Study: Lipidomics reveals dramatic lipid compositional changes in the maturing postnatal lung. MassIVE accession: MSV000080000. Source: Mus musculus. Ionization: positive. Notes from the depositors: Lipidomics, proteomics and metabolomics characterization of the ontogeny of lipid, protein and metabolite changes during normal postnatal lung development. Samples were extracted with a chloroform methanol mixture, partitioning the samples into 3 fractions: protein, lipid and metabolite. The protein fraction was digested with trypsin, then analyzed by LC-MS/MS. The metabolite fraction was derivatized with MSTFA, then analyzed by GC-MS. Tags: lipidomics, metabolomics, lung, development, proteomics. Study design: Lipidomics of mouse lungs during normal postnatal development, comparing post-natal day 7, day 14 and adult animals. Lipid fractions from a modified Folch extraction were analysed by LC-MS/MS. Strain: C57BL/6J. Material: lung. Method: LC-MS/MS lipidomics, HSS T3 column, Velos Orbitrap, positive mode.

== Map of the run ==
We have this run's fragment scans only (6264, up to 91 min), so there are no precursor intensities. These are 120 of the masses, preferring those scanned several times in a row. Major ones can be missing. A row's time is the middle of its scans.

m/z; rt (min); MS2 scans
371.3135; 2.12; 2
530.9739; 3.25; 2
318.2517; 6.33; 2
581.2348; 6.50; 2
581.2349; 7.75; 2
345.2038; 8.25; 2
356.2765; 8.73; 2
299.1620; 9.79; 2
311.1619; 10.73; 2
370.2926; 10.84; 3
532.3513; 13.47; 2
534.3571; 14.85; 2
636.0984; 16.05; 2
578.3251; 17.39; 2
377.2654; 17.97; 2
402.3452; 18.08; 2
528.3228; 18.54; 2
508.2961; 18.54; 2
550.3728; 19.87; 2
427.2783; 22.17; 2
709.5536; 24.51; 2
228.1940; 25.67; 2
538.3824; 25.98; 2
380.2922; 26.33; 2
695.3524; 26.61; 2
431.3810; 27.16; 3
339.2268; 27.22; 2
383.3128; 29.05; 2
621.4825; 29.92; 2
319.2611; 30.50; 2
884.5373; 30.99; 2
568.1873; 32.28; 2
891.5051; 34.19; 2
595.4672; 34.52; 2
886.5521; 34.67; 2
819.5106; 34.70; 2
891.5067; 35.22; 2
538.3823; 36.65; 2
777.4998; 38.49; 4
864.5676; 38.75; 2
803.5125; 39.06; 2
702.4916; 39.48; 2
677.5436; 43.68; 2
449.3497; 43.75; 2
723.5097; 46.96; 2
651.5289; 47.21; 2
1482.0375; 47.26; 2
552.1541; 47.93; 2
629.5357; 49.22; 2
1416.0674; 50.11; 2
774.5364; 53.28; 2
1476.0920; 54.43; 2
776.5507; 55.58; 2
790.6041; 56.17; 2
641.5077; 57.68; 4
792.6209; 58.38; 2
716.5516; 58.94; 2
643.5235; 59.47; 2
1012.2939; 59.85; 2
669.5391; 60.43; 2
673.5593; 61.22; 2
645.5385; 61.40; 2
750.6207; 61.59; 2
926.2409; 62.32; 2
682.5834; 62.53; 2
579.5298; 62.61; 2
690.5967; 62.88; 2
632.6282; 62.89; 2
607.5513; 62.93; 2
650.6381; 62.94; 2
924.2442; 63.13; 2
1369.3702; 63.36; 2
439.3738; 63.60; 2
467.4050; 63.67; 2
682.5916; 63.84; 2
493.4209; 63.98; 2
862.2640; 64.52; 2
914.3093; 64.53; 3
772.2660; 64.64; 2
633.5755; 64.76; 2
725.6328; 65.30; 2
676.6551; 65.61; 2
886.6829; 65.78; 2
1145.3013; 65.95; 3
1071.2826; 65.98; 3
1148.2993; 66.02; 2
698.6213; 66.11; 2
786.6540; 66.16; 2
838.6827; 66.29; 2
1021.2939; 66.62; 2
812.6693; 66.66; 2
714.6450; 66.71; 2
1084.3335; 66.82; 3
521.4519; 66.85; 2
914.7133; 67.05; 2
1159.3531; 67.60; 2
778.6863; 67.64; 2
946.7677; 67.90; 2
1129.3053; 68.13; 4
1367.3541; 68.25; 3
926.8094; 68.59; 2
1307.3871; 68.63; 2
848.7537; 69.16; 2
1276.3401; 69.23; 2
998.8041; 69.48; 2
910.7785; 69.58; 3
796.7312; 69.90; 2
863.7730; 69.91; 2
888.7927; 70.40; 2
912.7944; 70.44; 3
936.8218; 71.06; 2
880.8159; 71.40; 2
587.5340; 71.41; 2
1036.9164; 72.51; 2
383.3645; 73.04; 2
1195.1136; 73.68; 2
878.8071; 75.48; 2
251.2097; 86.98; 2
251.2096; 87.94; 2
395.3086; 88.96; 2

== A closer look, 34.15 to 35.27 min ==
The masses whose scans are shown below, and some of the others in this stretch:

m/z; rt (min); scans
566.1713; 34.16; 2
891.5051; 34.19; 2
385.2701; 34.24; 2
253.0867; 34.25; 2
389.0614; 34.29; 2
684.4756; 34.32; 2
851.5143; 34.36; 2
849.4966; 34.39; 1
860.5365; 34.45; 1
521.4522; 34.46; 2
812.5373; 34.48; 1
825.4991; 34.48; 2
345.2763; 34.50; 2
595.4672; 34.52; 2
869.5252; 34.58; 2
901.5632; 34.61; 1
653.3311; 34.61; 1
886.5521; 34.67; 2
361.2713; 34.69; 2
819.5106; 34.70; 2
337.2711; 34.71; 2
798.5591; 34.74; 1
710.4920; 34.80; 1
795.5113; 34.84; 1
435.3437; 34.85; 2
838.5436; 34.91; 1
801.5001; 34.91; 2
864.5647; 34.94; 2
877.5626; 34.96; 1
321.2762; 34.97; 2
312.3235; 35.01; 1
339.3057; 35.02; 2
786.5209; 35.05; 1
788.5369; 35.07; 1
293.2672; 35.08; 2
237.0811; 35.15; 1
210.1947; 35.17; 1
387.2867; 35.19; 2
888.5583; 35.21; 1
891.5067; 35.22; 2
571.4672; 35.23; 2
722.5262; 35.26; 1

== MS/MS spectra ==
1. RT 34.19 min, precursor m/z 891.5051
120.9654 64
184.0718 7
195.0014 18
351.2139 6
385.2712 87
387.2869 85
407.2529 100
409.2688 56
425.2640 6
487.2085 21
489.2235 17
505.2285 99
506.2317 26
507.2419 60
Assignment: C50H77NaO10P+; most likely C50H77O10P as [M+Na]+. No structure assigned. Class: Glycerophospholipids.
Assigned peaks: 195.0014: C3H9NaO6P+ | 351.2139: C20H31O5+ | 385.2712: C25H37O3+ | 387.2869: C25H39O3+ | 505.2285: C25H39NaO7P+

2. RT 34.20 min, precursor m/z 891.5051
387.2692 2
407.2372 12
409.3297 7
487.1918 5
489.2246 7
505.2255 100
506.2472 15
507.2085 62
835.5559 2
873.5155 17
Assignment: Tentative composition C50H77NaO10P+. A better scan would help confirm this.

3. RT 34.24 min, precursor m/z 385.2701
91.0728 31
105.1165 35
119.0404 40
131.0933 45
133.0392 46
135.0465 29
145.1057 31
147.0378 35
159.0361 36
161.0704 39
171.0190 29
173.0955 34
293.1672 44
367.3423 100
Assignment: Tentative composition C25H37O3+. Much of the strong signal is not assigned to this ion.

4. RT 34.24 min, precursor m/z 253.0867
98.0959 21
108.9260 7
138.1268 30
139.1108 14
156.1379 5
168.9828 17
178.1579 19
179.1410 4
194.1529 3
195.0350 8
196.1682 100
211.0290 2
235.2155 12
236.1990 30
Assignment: Low-mass fragments fit 139.1108 C9H15O+, 98.0959 C6H12N+. No formula scored well. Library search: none.

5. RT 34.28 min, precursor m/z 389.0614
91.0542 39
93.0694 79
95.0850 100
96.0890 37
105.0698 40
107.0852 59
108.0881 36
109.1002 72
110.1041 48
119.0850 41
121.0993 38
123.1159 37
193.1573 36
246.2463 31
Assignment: Low-mass fragments fit 123.1159 C9H15+, 119.0850 C9H11+, 109.1002 C8H13+, 107.0852 C8H11+, 105.0698 C8H9+, 95.0850 C7H11+, 93.0694 C7H9+, 91.0542 C7H7+. Often a marker: 91.0542 (benzyl or tropylium); isomers are possible. No formula scored well. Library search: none.

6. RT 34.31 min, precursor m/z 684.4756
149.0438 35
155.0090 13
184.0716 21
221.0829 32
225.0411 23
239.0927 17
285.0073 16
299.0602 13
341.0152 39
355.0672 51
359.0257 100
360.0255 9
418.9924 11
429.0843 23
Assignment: Reads as siloxane background ion.

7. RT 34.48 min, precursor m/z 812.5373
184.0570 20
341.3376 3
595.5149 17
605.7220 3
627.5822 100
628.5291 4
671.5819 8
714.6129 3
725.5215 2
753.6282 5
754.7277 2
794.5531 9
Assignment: Tentative composition C44H79NO10P+. A better scan would help confirm this.
Assigned peaks: 628.5291: C40H70NO4+

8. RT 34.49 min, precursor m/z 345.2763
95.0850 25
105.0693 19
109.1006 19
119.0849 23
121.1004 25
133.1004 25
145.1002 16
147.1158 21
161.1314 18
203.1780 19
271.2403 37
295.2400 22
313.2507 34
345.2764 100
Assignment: C23H37O2+; most likely C23H36O2 as [M+H]+. No structure assigned. Class: Fatty Acyls.
Assigned peaks: 95.0850: C7H11+ | 105.0693: C8H9+ | 109.1006: C8H13+ | 119.0849: C9H11+ | 121.1004: C9H13+ | 133.1004: C10H13+ | 145.1002: C11H13+ | 147.1158: C11H15+ | 161.1314: C12H17+ | 203.1780: C15H23+ | 271.2403: C20H31+ loss of C3H6O2 | 295.2400: C22H31+ | 313.2507: C22H33O+ loss of CH4O | 345.2764: precursor

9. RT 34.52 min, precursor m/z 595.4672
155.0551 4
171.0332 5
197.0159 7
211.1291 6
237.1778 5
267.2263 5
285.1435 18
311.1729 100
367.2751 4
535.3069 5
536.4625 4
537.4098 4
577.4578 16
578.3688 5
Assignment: Composition C39H63O4+; not identified further. A better scan would help confirm this. Much of the strong signal is not assigned to this ion.

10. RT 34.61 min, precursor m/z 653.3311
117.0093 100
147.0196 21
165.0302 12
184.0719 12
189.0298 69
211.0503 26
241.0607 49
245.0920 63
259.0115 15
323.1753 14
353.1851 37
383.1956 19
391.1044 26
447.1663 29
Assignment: Tentative composition C34H55O8P2+.
Assigned peaks: 147.0196: C5H8O3P+ | 165.0302: C5H10O4P+ | 189.0298: C7H10O4P+ | 211.0503: C10H12O3P+ | 241.0607: C11H14O4P+ | 245.0920: C11H18O4P+ | 259.0115: C6H13O7P2+ | 323.1753: C18H28O3P+ | 353.1851: C19H30O4P+ | 383.1956: C20H32O5P+ | 391.1044: C16H25O7P2+ | 447.1663: C20H33O7P2+

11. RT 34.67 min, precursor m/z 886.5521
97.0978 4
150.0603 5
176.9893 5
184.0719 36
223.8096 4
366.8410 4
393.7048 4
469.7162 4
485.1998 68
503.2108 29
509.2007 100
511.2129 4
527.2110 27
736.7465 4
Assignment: Tentative composition C50H81NO10P+. Another ion of the same compound would help confirm this.

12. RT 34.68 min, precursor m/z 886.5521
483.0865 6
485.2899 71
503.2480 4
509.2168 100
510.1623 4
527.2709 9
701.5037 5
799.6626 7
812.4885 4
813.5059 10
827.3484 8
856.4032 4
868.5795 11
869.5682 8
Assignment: Tentative composition C50H81NO10P+. Another ion of the same compound would help confirm this.

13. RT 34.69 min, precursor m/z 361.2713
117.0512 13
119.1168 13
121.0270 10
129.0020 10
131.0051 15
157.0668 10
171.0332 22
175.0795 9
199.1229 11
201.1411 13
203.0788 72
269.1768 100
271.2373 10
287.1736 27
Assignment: Composition C23H37O3+; not identified further. A better scan would help confirm this. Much of the strong signal is not assigned to this ion.

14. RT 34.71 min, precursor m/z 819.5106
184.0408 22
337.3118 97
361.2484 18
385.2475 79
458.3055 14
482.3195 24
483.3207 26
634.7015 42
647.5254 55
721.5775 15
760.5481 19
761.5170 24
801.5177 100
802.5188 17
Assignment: Tentative composition C46H76O10P+. Another ion of the same compound would help confirm this.

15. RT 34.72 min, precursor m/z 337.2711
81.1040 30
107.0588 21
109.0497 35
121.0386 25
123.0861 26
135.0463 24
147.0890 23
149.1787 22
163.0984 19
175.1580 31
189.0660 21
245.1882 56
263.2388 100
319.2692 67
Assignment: Tentative composition C21H37O3+. Much of the strong signal is not assigned to this ion.

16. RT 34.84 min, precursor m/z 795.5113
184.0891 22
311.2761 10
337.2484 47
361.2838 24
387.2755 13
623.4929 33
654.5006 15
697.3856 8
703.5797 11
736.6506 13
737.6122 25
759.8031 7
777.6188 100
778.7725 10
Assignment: Tentative composition C44H76O10P+.

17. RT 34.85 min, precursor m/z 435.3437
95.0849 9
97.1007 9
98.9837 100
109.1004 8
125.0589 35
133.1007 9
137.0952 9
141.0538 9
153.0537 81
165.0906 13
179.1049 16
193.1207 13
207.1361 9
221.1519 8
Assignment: Low-mass fragments fit 165.0906 C10H13O2+, 153.0537 C8H9O3+, 141.0538 C7H9O3+, 137.0952 C9H13O+, 133.1007 C10H13+, 125.0589 C7H9O2+, 109.1004 C8H13+, 97.1007 C7H13+, 95.0849 C7H11+. No formula scored well. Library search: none.

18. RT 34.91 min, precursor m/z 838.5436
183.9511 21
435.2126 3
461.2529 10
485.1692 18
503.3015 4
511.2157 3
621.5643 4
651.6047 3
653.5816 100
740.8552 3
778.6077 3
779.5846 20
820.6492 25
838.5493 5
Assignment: Tentative composition C46H79NO10P+. What was isolated is the M+2 isotope of that ion.

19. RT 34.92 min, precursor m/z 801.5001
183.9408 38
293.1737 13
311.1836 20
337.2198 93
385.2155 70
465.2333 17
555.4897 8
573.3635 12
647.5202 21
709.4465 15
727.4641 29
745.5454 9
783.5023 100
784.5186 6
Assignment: Tentative composition C46H74O9P+. Another ion of the same compound would help confirm this.

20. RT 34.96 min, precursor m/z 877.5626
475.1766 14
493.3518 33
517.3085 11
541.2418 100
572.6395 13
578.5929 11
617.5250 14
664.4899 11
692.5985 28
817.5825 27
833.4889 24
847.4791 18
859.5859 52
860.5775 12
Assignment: Tentative composition C48H82N2O10P+. Another ion of the same compound would help confirm this.
Assigned peaks: 541.2418: C26H40NO9P+•

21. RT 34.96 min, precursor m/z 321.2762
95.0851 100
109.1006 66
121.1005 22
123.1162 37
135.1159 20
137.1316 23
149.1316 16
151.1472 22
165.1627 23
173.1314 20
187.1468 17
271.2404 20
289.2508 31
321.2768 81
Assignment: C21H37O2+; most likely C21H36O2 as [M+H]+. No structure assigned. Class: Fatty Acyls.
Assigned peaks: 95.0851: C7H11+ | 109.1006: C8H13+ | 121.1005: C9H13+ | 123.1162: C9H15+ | 135.1159: C10H15+ | 137.1316: C10H17+ | 149.1316: C11H17+ | 151.1472: C11H19+ | 165.1627: C12H21+ | 173.1314: C13H17+ | 271.2404: C20H31+ | 289.2508: C20H33O+ loss of CH4O | 321.2768: precursor

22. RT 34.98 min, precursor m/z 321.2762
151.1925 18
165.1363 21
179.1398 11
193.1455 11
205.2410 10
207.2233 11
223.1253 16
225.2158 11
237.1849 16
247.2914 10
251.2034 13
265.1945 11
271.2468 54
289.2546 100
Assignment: Composition C21H37O2+; not identified further. A better scan would help confirm this. Much of the strong signal is not assigned to this ion.

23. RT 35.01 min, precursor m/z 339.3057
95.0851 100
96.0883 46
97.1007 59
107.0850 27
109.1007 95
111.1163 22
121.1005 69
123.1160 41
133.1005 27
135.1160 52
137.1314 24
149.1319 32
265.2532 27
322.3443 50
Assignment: Composition C21H40NO2+; not identified further. What was isolated is the M+1 isotope of that ion.

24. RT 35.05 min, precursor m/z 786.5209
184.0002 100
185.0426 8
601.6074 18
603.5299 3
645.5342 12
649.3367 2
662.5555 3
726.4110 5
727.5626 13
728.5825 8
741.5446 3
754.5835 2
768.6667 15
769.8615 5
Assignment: Tentative composition C42H77NO10P+.
Assigned peaks: 184.0002: C3H7NO6P+ | 185.0426: C8H9O5+ | 645.5342: C41H74O3P+

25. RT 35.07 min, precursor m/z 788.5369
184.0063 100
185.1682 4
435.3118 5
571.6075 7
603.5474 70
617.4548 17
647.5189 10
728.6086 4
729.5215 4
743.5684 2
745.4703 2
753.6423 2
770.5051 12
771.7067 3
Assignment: Tentative composition C42H79NO10P+. Class: Glycerophospholipids.
Assigned peaks: 647.5189: C40H71O6+ | 770.5051: C42H75O10P+•

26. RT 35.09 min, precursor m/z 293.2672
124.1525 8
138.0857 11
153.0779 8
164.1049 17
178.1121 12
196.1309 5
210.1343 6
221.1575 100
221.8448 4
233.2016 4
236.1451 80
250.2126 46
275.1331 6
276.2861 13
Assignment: Composition C17H33N4+; not identified further. A better scan would help confirm this. Much of the strong signal is not assigned to this ion.

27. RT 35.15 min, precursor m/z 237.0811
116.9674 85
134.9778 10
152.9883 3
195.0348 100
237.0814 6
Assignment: Reads as inorganic or metal-containing ion.

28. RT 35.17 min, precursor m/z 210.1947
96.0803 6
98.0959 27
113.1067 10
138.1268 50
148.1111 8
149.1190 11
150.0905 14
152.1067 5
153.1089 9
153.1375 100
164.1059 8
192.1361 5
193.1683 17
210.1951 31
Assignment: C12H24N3+; most likely C12H23N3 as [M+H]+. No structure assigned.
Assigned peaks: 96.0803: C6H10N+ | 98.0959: C6H12N+ | 113.1067: C6H13N2+ loss of C6H11N | 138.1268: C9H16N+ loss of C3H8N2 | 149.1190: C10H15N+• | 153.1375: C9H17N2+ loss of C3H7N | 193.1683: C12H21N2+ loss of NH3 | 210.1951: precursor

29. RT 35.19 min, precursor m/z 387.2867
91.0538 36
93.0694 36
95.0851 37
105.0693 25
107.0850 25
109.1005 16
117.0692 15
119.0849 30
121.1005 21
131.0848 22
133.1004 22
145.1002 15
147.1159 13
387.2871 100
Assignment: Composition C25H39O3+; not identified further. May be an in-source fragment.
Assigned peaks: 91.0538: C7H7+ | 93.0694: C7H9+ | 95.0851: C7H11+ | 105.0693: C8H9+ | 107.0850: C8H11+ | 109.1005: C8H13+ | 117.0692: C9H9+ | 119.0849: C9H11+ | 121.1005: C9H13+ | 131.0848: C10H11+ | 133.1004: C10H13+ | 145.1002: C11H13+ | 147.1159: C11H15+ | 387.2871: precursor

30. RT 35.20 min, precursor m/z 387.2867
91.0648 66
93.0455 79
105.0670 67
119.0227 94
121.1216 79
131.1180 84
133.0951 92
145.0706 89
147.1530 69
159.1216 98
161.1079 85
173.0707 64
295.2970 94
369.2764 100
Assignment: Tentative composition C25H39O3+. May be an in-source fragment. Much of the strong signal is not assigned to this ion.

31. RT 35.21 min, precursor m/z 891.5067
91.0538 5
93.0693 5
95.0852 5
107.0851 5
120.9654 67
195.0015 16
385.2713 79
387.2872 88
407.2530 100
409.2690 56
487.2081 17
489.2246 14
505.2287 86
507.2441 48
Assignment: C50H77NaO10P+; most likely C50H77O10P as [M+Na]+. No structure assigned. Class: Glycerophospholipids.
Assigned peaks: 91.0538: C7H7+ | 93.0693: C7H9+ | 95.0852: C7H11+ | 107.0851: C8H11+ | 195.0015: C3H9NaO6P+ | 385.2713: C25H37O3+ | 387.2872: C25H39O3+ | 489.2246: C30H33O6+ | 505.2287: C25H39NaO7P+ | 507.2441: C25H41NaO7P+

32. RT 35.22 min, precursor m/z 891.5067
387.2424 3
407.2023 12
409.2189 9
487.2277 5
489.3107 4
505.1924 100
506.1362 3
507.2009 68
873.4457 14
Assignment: C50H77NaO10P+; most likely C50H77O10P as [M+Na]+. No structure assigned. Class: Glycerophospholipids. A better scan would help confirm this.
Assigned peaks: 505.1924: C24H35NaO8P+

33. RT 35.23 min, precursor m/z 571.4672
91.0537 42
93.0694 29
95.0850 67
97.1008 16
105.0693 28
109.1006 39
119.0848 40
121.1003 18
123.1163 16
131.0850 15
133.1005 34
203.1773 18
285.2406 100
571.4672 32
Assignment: Composition C37H63O4+; not identified further. Class: Glycerolipids.
Assigned peaks: 91.0537: C7H7+ | 93.0694: C7H9+ | 95.0850: C7H11+ | 97.1008: C7H13+ | 105.0693: C8H9+ | 109.1006: C8H13+ | 119.0848: C9H11+ | 121.1003: C9H13+ | 123.1163: C9H15+ | 131.0850: C10H11+ | 133.1005: C10H13+ | 203.1773: C15H23+ | 285.2406: C17H33O3+ | 571.4672: precursor

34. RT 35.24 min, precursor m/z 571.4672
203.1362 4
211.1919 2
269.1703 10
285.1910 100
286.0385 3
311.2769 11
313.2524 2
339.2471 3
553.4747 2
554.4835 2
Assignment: Composition C37H63O4+; not identified further. A better scan would help confirm this. Much of the strong signal is not assigned to this ion.

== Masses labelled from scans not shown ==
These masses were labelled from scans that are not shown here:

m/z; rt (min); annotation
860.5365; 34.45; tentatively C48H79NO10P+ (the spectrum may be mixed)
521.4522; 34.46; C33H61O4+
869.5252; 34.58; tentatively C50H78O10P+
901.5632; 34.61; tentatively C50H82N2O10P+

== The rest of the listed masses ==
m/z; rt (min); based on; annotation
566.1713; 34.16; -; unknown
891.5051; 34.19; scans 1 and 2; probably C50H77O10P [M+Na]+
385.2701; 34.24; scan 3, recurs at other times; tentatively C25H37O3+ (the spectrum may be mixed) (perhaps background, or a peak's tail)
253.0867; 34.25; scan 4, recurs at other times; unknown (perhaps background, or a peak's tail)
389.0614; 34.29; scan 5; unknown
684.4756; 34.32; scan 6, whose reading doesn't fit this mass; unknown
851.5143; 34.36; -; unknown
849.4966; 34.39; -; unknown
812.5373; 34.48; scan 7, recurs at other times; tentatively C44H79NO10P+ (perhaps background, or a peak's tail)
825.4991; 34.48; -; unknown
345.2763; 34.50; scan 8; probably C23H36O2 [M+H]+
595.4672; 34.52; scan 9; probably C39H63O4+ (the spectrum may be mixed)
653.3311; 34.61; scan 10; tentatively C34H55O8P2+
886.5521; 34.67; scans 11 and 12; tentatively C50H81NO10P+
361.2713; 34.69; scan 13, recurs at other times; probably C23H37O3+ (the spectrum may be mixed) (perhaps background, or a peak's tail)
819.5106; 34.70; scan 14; tentatively C46H76O10P+
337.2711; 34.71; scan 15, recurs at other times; tentatively C21H37O3+ (the spectrum may be mixed) (perhaps background, or a peak's tail)
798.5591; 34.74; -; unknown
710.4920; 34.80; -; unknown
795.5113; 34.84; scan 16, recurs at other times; tentatively C44H76O10P+ (perhaps background, or a peak's tail)
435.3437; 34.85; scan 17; unknown
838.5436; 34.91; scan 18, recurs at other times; perhaps an isotope peak of C46H79NO10P+ (perhaps background, or a peak's tail)
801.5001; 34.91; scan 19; tentatively C46H74O9P+
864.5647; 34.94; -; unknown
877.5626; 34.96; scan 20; tentatively C48H82N2O10P+
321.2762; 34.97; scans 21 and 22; probably C21H36O2 [M+H]+
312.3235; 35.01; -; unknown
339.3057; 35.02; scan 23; perhaps an isotope peak of C21H40NO2+
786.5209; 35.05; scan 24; tentatively C42H77NO10P+
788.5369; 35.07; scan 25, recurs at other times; tentatively C42H79NO10P+ (perhaps background, or a peak's tail)
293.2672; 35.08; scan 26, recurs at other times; probably C17H33N4+ (the spectrum may be mixed) (perhaps background, or a peak's tail)
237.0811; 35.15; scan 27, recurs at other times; probably an inorganic or metal-containing ion (perhaps background, or a peak's tail)
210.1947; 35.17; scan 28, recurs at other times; probably C12H23N3 [M+H]+ (perhaps background, or a peak's tail)
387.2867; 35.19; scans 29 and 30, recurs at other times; C25H39O3+ (perhaps background, or a peak's tail)
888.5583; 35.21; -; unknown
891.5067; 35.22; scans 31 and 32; probably C50H77O10P [M+Na]+
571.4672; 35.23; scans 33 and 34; C37H63O4+
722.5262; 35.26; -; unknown